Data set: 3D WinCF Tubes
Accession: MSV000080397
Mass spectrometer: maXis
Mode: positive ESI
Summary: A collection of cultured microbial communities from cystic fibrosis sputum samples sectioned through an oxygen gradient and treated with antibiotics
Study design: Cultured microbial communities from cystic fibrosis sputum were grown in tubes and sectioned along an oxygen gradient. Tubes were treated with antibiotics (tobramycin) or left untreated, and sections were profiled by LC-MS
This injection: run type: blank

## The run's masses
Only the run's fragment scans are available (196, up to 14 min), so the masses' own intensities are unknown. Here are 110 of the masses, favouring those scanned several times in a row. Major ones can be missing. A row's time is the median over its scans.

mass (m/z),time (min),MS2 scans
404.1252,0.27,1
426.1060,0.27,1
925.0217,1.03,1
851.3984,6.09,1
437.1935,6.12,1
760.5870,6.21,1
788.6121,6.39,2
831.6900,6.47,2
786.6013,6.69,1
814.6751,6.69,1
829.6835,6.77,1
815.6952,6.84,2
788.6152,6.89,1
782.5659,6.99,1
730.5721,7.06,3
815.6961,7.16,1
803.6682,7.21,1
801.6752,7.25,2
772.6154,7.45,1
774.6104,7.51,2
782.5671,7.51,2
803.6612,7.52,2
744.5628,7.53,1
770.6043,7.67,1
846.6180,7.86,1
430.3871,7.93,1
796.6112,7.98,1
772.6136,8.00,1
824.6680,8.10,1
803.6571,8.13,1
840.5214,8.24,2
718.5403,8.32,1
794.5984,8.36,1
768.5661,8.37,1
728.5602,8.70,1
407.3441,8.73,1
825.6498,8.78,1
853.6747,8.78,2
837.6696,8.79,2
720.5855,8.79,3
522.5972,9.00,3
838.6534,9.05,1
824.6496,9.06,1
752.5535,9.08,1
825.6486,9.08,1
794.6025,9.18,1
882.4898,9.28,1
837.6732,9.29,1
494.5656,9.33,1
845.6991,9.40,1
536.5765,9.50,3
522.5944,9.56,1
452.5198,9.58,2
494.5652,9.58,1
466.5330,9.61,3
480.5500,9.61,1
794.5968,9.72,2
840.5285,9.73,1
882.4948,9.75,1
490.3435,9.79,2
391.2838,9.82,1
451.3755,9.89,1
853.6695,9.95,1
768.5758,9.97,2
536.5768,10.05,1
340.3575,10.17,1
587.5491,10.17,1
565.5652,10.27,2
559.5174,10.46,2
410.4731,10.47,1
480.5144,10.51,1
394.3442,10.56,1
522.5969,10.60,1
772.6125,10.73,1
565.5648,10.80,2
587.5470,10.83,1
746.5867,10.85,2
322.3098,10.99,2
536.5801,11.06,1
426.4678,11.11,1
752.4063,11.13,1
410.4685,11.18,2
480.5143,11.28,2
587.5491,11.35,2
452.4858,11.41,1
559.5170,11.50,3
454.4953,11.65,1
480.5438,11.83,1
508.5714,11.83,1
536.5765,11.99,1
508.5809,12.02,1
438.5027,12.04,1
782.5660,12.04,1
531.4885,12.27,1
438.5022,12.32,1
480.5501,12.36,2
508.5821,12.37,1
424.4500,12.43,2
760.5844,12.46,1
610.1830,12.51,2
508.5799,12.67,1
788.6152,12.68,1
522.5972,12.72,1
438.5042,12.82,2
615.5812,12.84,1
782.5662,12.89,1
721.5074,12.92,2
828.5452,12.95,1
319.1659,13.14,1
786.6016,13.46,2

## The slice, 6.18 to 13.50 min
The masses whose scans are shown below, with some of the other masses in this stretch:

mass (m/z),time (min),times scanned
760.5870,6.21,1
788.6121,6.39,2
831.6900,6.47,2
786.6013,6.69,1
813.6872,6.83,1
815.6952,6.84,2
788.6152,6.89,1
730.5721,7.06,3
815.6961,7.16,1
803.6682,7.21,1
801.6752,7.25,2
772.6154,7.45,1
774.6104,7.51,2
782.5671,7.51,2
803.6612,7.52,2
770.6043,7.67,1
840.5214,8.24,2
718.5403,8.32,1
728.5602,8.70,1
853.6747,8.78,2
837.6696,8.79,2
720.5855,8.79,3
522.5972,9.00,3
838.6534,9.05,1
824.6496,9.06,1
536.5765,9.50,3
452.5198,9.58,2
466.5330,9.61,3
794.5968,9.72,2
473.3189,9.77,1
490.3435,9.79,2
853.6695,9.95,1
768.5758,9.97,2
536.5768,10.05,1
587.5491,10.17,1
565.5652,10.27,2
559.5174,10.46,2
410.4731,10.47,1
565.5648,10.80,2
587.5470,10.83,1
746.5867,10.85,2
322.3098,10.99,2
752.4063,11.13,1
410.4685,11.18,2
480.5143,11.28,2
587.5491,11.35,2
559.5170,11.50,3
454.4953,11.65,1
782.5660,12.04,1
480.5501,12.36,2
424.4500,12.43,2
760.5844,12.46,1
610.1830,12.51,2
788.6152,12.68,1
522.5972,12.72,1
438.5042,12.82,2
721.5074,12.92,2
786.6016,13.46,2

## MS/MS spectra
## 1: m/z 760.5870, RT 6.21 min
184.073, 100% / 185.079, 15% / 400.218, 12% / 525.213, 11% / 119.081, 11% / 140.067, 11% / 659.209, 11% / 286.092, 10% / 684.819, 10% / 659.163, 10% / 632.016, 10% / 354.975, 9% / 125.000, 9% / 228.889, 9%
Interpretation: Fragments are those of a phosphatidylcholine. Mass fits PC 34:1, C42H82NO8P, as [M+H]+.
Assigned peaks: m/z 125.000 C2H6O4P+

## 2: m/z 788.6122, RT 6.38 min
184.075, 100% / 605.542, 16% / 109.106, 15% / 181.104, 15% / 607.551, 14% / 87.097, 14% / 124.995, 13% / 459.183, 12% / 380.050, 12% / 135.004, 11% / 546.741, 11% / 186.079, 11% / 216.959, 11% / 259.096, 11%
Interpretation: PC 36:1, C44H86NO8P, [M+H]+; phosphatidylcholine by its class-specific fragments.
Assigned peaks: m/z 259.096 C15H15O4+

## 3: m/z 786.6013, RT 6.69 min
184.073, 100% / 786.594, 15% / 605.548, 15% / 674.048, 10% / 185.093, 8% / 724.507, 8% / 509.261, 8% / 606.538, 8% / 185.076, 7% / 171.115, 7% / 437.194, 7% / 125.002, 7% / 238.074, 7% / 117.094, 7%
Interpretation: Lipid: PC 36:2 (C44H84NO8P, [M+H]+).
Assigned peaks: m/z 171.115 C13H15+ | m/z 185.093 C6H18O4P+ | m/z 605.548 C39H73O4+ loss of C5H12NO4P | m/z 786.594 precursor

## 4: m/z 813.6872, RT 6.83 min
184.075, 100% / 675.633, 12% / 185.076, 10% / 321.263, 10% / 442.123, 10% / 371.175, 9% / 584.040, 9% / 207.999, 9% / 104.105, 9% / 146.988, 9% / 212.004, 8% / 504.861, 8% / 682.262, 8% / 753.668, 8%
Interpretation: SM 42:2;O2, C47H93N2O6P, [M+H]+; sphingomyelin by its class-specific fragments.
Assigned peaks: m/z 207.999 C5H7NO6P+

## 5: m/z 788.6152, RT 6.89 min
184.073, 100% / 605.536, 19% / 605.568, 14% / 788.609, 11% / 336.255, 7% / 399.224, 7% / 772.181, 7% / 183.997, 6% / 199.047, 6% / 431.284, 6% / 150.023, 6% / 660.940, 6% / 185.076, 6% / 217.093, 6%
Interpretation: [M+H]+ of PC 36:1, C44H86NO8P (rule-based lipid annotation). Only the total of carbons and double bonds is known.
Assigned peaks: m/z 336.255 C20H34NO3+ | m/z 605.568 C43H73O+

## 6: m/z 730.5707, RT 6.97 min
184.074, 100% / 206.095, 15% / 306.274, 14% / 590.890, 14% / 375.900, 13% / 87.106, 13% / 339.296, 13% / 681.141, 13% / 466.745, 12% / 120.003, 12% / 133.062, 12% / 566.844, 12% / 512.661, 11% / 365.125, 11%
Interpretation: The ion is best explained as C41H81NO7P+.

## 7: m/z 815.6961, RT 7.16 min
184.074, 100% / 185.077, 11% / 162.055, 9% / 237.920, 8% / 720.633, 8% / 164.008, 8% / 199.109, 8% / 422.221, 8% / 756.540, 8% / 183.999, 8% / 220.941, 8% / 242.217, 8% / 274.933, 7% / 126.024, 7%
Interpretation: Fragments are those of a sphingomyelin. Mass fits SM 42:1;O2, C47H95N2O6P, as [M+H]+.
Assigned peaks: m/z 162.055 C9H8NO2+ | m/z 183.999 C3H7NO6P+ | m/z 199.109 C7H20O4P+

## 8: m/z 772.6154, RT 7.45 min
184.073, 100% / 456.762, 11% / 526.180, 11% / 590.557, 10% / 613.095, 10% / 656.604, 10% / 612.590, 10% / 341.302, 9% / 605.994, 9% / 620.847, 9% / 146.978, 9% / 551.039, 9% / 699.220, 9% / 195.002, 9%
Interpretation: Tentatively the lipid PC O-36:2 (C44H86NO7P, [M+H]+). This scan alone may not settle the call. (p = 0.69).
Assigned peaks: m/z 341.302 C21H41O3+ | m/z 590.557 C35H77NO3P+ loss of C9H10O4 | m/z 612.590 C38H78NO4+ loss of C6H9O3P | m/z 656.604 C40H83NO3P+ loss of C4H4O4

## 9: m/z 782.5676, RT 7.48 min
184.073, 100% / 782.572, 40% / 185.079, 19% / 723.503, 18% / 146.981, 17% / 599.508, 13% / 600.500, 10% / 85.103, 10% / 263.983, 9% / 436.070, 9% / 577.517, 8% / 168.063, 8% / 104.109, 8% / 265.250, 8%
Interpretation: [M+H]+ of PC 36:4, C44H80NO8P. (p = 0.98).
Assigned peaks: m/z 265.250 C18H33O+ | m/z 577.517 C37H69O4+ | m/z 782.572 precursor

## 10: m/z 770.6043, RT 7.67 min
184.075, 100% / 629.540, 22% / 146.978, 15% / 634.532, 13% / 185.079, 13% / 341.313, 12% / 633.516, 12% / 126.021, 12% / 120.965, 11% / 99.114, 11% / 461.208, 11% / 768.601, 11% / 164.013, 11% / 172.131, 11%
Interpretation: Tentatively the lipid PC O-36:3 (C44H84NO7P, [M+H]+). (p = 0.64).
Assigned peaks: m/z 634.532 C39H73NO3P+ loss of C5H12O4

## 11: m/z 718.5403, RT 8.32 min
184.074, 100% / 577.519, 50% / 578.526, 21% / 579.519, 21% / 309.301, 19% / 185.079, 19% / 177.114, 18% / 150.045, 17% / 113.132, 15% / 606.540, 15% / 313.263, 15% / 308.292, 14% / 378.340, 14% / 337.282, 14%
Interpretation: Ion formula C39H77NO8P+; adduct and structure open. (p = 0.94). Class: Glycerophospholipids.
Assigned peaks: m/z 113.132 C8H17+ | m/z 308.292 C20H38NO+ | m/z 577.519 C37H69O4+ loss of C2H8NO4P | m/z 578.526 C33H73NO4P+ loss of C6H4O4

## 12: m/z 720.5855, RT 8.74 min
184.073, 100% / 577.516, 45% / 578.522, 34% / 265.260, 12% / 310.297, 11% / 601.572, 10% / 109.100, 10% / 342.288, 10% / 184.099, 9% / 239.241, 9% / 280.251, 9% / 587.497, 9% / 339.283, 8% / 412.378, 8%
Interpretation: Lipid: PC O-32:0 (C40H82NO7P, [M+H]+).
Assigned peaks: m/z 109.100 C8H13+ | m/z 412.378 C25H50NO3+ | m/z 577.516 C37H69O4+ | m/z 578.522 C33H73NO4P+ loss of C7H10O3

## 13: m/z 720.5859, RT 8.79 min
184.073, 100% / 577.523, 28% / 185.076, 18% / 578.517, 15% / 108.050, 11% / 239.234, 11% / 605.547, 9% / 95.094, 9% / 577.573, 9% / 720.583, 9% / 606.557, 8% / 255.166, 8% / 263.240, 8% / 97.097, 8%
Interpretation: [M+H]+ of PC O-32:0, C40H82NO7P (rule-based lipid annotation).
Assigned peaks: m/z 239.234 C16H31O+ | m/z 605.547 C39H73O4+ | m/z 606.557 C35H77NO4P+ loss of C5H6O3 | m/z 720.583 precursor

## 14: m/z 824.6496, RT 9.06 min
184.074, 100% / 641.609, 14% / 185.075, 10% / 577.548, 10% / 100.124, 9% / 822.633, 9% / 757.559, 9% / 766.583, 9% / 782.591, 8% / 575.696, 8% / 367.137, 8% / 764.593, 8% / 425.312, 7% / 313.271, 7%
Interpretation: ether phosphatidylcholine; PC O-40:4; C48H90NO7P; [M+H]+.
Assigned peaks: m/z 313.271 C19H37O3+ | m/z 764.593 C45H83NO6P+ loss of C3H8O

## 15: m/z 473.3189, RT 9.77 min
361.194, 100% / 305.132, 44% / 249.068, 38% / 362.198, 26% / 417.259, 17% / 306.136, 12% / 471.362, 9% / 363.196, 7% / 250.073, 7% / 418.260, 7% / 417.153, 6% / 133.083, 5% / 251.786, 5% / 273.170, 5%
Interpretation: C29H46O3P+; most likely C29H45O3P as [M+H]+. No structure assigned. (p = 0.90). Class: Benzene and substituted derivatives.
Assigned peaks: m/z 305.132 C17H22O3P+ loss of C12H24 | m/z 361.194 C21H30O3P+ loss of C8H16
Chance of each structure for C29H45O3P [M+H]+: 25% CC(C)(C)c1ccc(OP(C)(=O)Oc2ccc(C(C)(C)C)cc2C(C)(C)C)c(C(C)(C)C)c1 | 14% bis(2,4-ditert-butylphenyl) methyl phosphite, COP(Oc1ccc(C(C)(C)C)cc1C(C)(C)C)Oc1ccc(C(C)(C)C)cc1C(C)(C)C | 11% Cc1cc(C(C)(C)C)c(OP(O)Oc2ccc(C(C)(C)C)cc2C(C)(C)C)c(C(C)(C)C)c1 | 50% something else

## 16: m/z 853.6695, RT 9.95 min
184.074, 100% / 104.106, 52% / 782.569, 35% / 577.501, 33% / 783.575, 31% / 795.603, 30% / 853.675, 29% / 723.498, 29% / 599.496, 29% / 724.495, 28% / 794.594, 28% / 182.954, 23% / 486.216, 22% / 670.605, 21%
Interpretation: Ion formula probably C47H95N2NaO7P+. Another ion of the same compound would help confirm this.

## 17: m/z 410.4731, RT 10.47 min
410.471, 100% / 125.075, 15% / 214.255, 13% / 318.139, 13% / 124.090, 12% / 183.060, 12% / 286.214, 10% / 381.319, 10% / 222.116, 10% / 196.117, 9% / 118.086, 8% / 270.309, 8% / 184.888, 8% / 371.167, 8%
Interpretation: Ion formula probably C28H60N+. This scan alone may not settle the call.

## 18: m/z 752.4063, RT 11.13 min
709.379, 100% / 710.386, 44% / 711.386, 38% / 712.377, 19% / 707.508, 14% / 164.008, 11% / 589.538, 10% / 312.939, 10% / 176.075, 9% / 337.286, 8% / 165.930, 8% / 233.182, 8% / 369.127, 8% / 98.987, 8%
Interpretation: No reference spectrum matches. No formula scored well.

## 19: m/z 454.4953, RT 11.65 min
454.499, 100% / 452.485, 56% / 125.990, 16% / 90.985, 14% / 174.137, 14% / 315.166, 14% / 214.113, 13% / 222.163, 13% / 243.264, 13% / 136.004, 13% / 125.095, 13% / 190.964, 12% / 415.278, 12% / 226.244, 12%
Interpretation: Ion formula probably C30H64NO+. This scan alone may not settle the call. Some main peaks are unassigned, so the spectrum may be mixed.

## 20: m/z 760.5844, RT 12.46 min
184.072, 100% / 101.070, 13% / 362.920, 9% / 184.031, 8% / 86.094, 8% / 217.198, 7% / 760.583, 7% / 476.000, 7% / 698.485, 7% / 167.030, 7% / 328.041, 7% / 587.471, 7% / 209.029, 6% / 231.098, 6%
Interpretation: Lipid: PC 34:1 (C42H82NO8P, [M+H]+).
Assigned peaks: m/z 231.098 C7H20O6P+ | m/z 760.583 precursor

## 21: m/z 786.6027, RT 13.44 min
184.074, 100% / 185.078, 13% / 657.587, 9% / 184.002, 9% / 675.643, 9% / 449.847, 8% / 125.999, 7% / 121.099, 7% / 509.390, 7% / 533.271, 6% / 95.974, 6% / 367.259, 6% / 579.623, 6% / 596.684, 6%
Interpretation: Level 3: PC 36:2 | C44H84NO8P | [M+H]+.

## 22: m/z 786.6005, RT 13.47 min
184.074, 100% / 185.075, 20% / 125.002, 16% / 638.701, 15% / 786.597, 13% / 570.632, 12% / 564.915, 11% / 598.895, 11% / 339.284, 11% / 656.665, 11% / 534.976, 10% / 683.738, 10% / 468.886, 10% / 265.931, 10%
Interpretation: Level 3: PC 36:2 | C44H84NO8P | [M+H]+. Sum composition; the individual chains are not resolved.

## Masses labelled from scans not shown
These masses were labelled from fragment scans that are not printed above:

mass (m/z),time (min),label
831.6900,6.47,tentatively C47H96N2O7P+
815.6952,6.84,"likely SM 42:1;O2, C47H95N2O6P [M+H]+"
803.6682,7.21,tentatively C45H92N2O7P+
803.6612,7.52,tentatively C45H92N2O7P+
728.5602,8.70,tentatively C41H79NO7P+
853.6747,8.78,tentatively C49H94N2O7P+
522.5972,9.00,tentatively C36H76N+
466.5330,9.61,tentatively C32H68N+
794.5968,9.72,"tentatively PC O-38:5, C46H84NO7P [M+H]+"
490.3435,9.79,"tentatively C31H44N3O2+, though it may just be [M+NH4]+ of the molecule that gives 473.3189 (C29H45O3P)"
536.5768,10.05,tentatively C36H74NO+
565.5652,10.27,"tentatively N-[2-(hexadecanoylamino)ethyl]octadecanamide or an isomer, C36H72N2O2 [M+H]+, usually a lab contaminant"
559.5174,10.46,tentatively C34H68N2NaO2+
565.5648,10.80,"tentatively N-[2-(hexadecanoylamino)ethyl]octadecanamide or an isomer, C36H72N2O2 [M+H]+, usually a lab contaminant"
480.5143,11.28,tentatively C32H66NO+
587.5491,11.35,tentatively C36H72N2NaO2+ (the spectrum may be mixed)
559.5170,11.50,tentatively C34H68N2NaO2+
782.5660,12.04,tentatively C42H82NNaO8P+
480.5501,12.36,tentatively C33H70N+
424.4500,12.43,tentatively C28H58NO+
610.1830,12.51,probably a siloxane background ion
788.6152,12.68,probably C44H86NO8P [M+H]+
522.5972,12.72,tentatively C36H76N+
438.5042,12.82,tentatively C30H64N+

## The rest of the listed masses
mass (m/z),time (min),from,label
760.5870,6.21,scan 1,"PC 34:1, C42H82NO8P [M+H]+"
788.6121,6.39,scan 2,"PC 36:1, C44H86NO8P [M+H]+"
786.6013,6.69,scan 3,"PC 36:2, C44H84NO8P [M+H]+"
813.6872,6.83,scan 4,"SM 42:2;O2, C47H93N2O6P [M+H]+"
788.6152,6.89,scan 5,"PC 36:1, C44H86NO8P [M+H]+"
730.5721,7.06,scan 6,C41H81NO7P+
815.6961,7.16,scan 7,"SM 42:1;O2, C47H95N2O6P [M+H]+"
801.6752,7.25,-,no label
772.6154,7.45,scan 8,"tentatively PC O-36:2, C44H86NO7P [M+H]+"
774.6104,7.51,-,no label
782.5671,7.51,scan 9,"PC 36:4, C44H80NO8P [M+H]+"
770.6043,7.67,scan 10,"tentatively PC O-36:3, C44H84NO7P [M+H]+"
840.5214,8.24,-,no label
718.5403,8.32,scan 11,C39H77NO8P+
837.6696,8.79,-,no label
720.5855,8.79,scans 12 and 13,"PC O-32:0, C40H82NO7P [M+H]+"
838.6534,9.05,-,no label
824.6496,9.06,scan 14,"PC O-40:4, C48H90NO7P [M+H]+"
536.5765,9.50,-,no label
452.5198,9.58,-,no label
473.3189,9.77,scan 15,probably C29H45O3P [M+H]+
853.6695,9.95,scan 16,tentatively C47H95N2NaO7P+
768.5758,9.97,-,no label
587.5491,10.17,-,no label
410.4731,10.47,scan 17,tentatively C28H60N+
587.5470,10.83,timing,"probably [M+Na]+ of the molecule that gives 565.5648 (tentatively N-[2-(hexadecanoylamino)ethyl]octadecanamide or an isomer), usually a lab contaminant"
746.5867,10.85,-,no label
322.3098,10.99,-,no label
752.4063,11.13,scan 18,no label
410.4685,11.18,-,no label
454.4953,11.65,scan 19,tentatively C30H64NO+ (the spectrum may be mixed)
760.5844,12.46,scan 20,"PC 34:1, C42H82NO8P [M+H]+"
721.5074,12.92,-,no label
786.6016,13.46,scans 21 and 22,"PC 36:2, C44H84NO8P [M+H]+"

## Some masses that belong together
- At 10.80 min, 2 masses probably come from one molecule, tentatively N-[2-(hexadecanoylamino)ethyl]octadecanamide or an isomer (C36H72N2O2), usually a lab contaminant: 565.5648 [M+H]+ and 587.5470 [M+Na]+.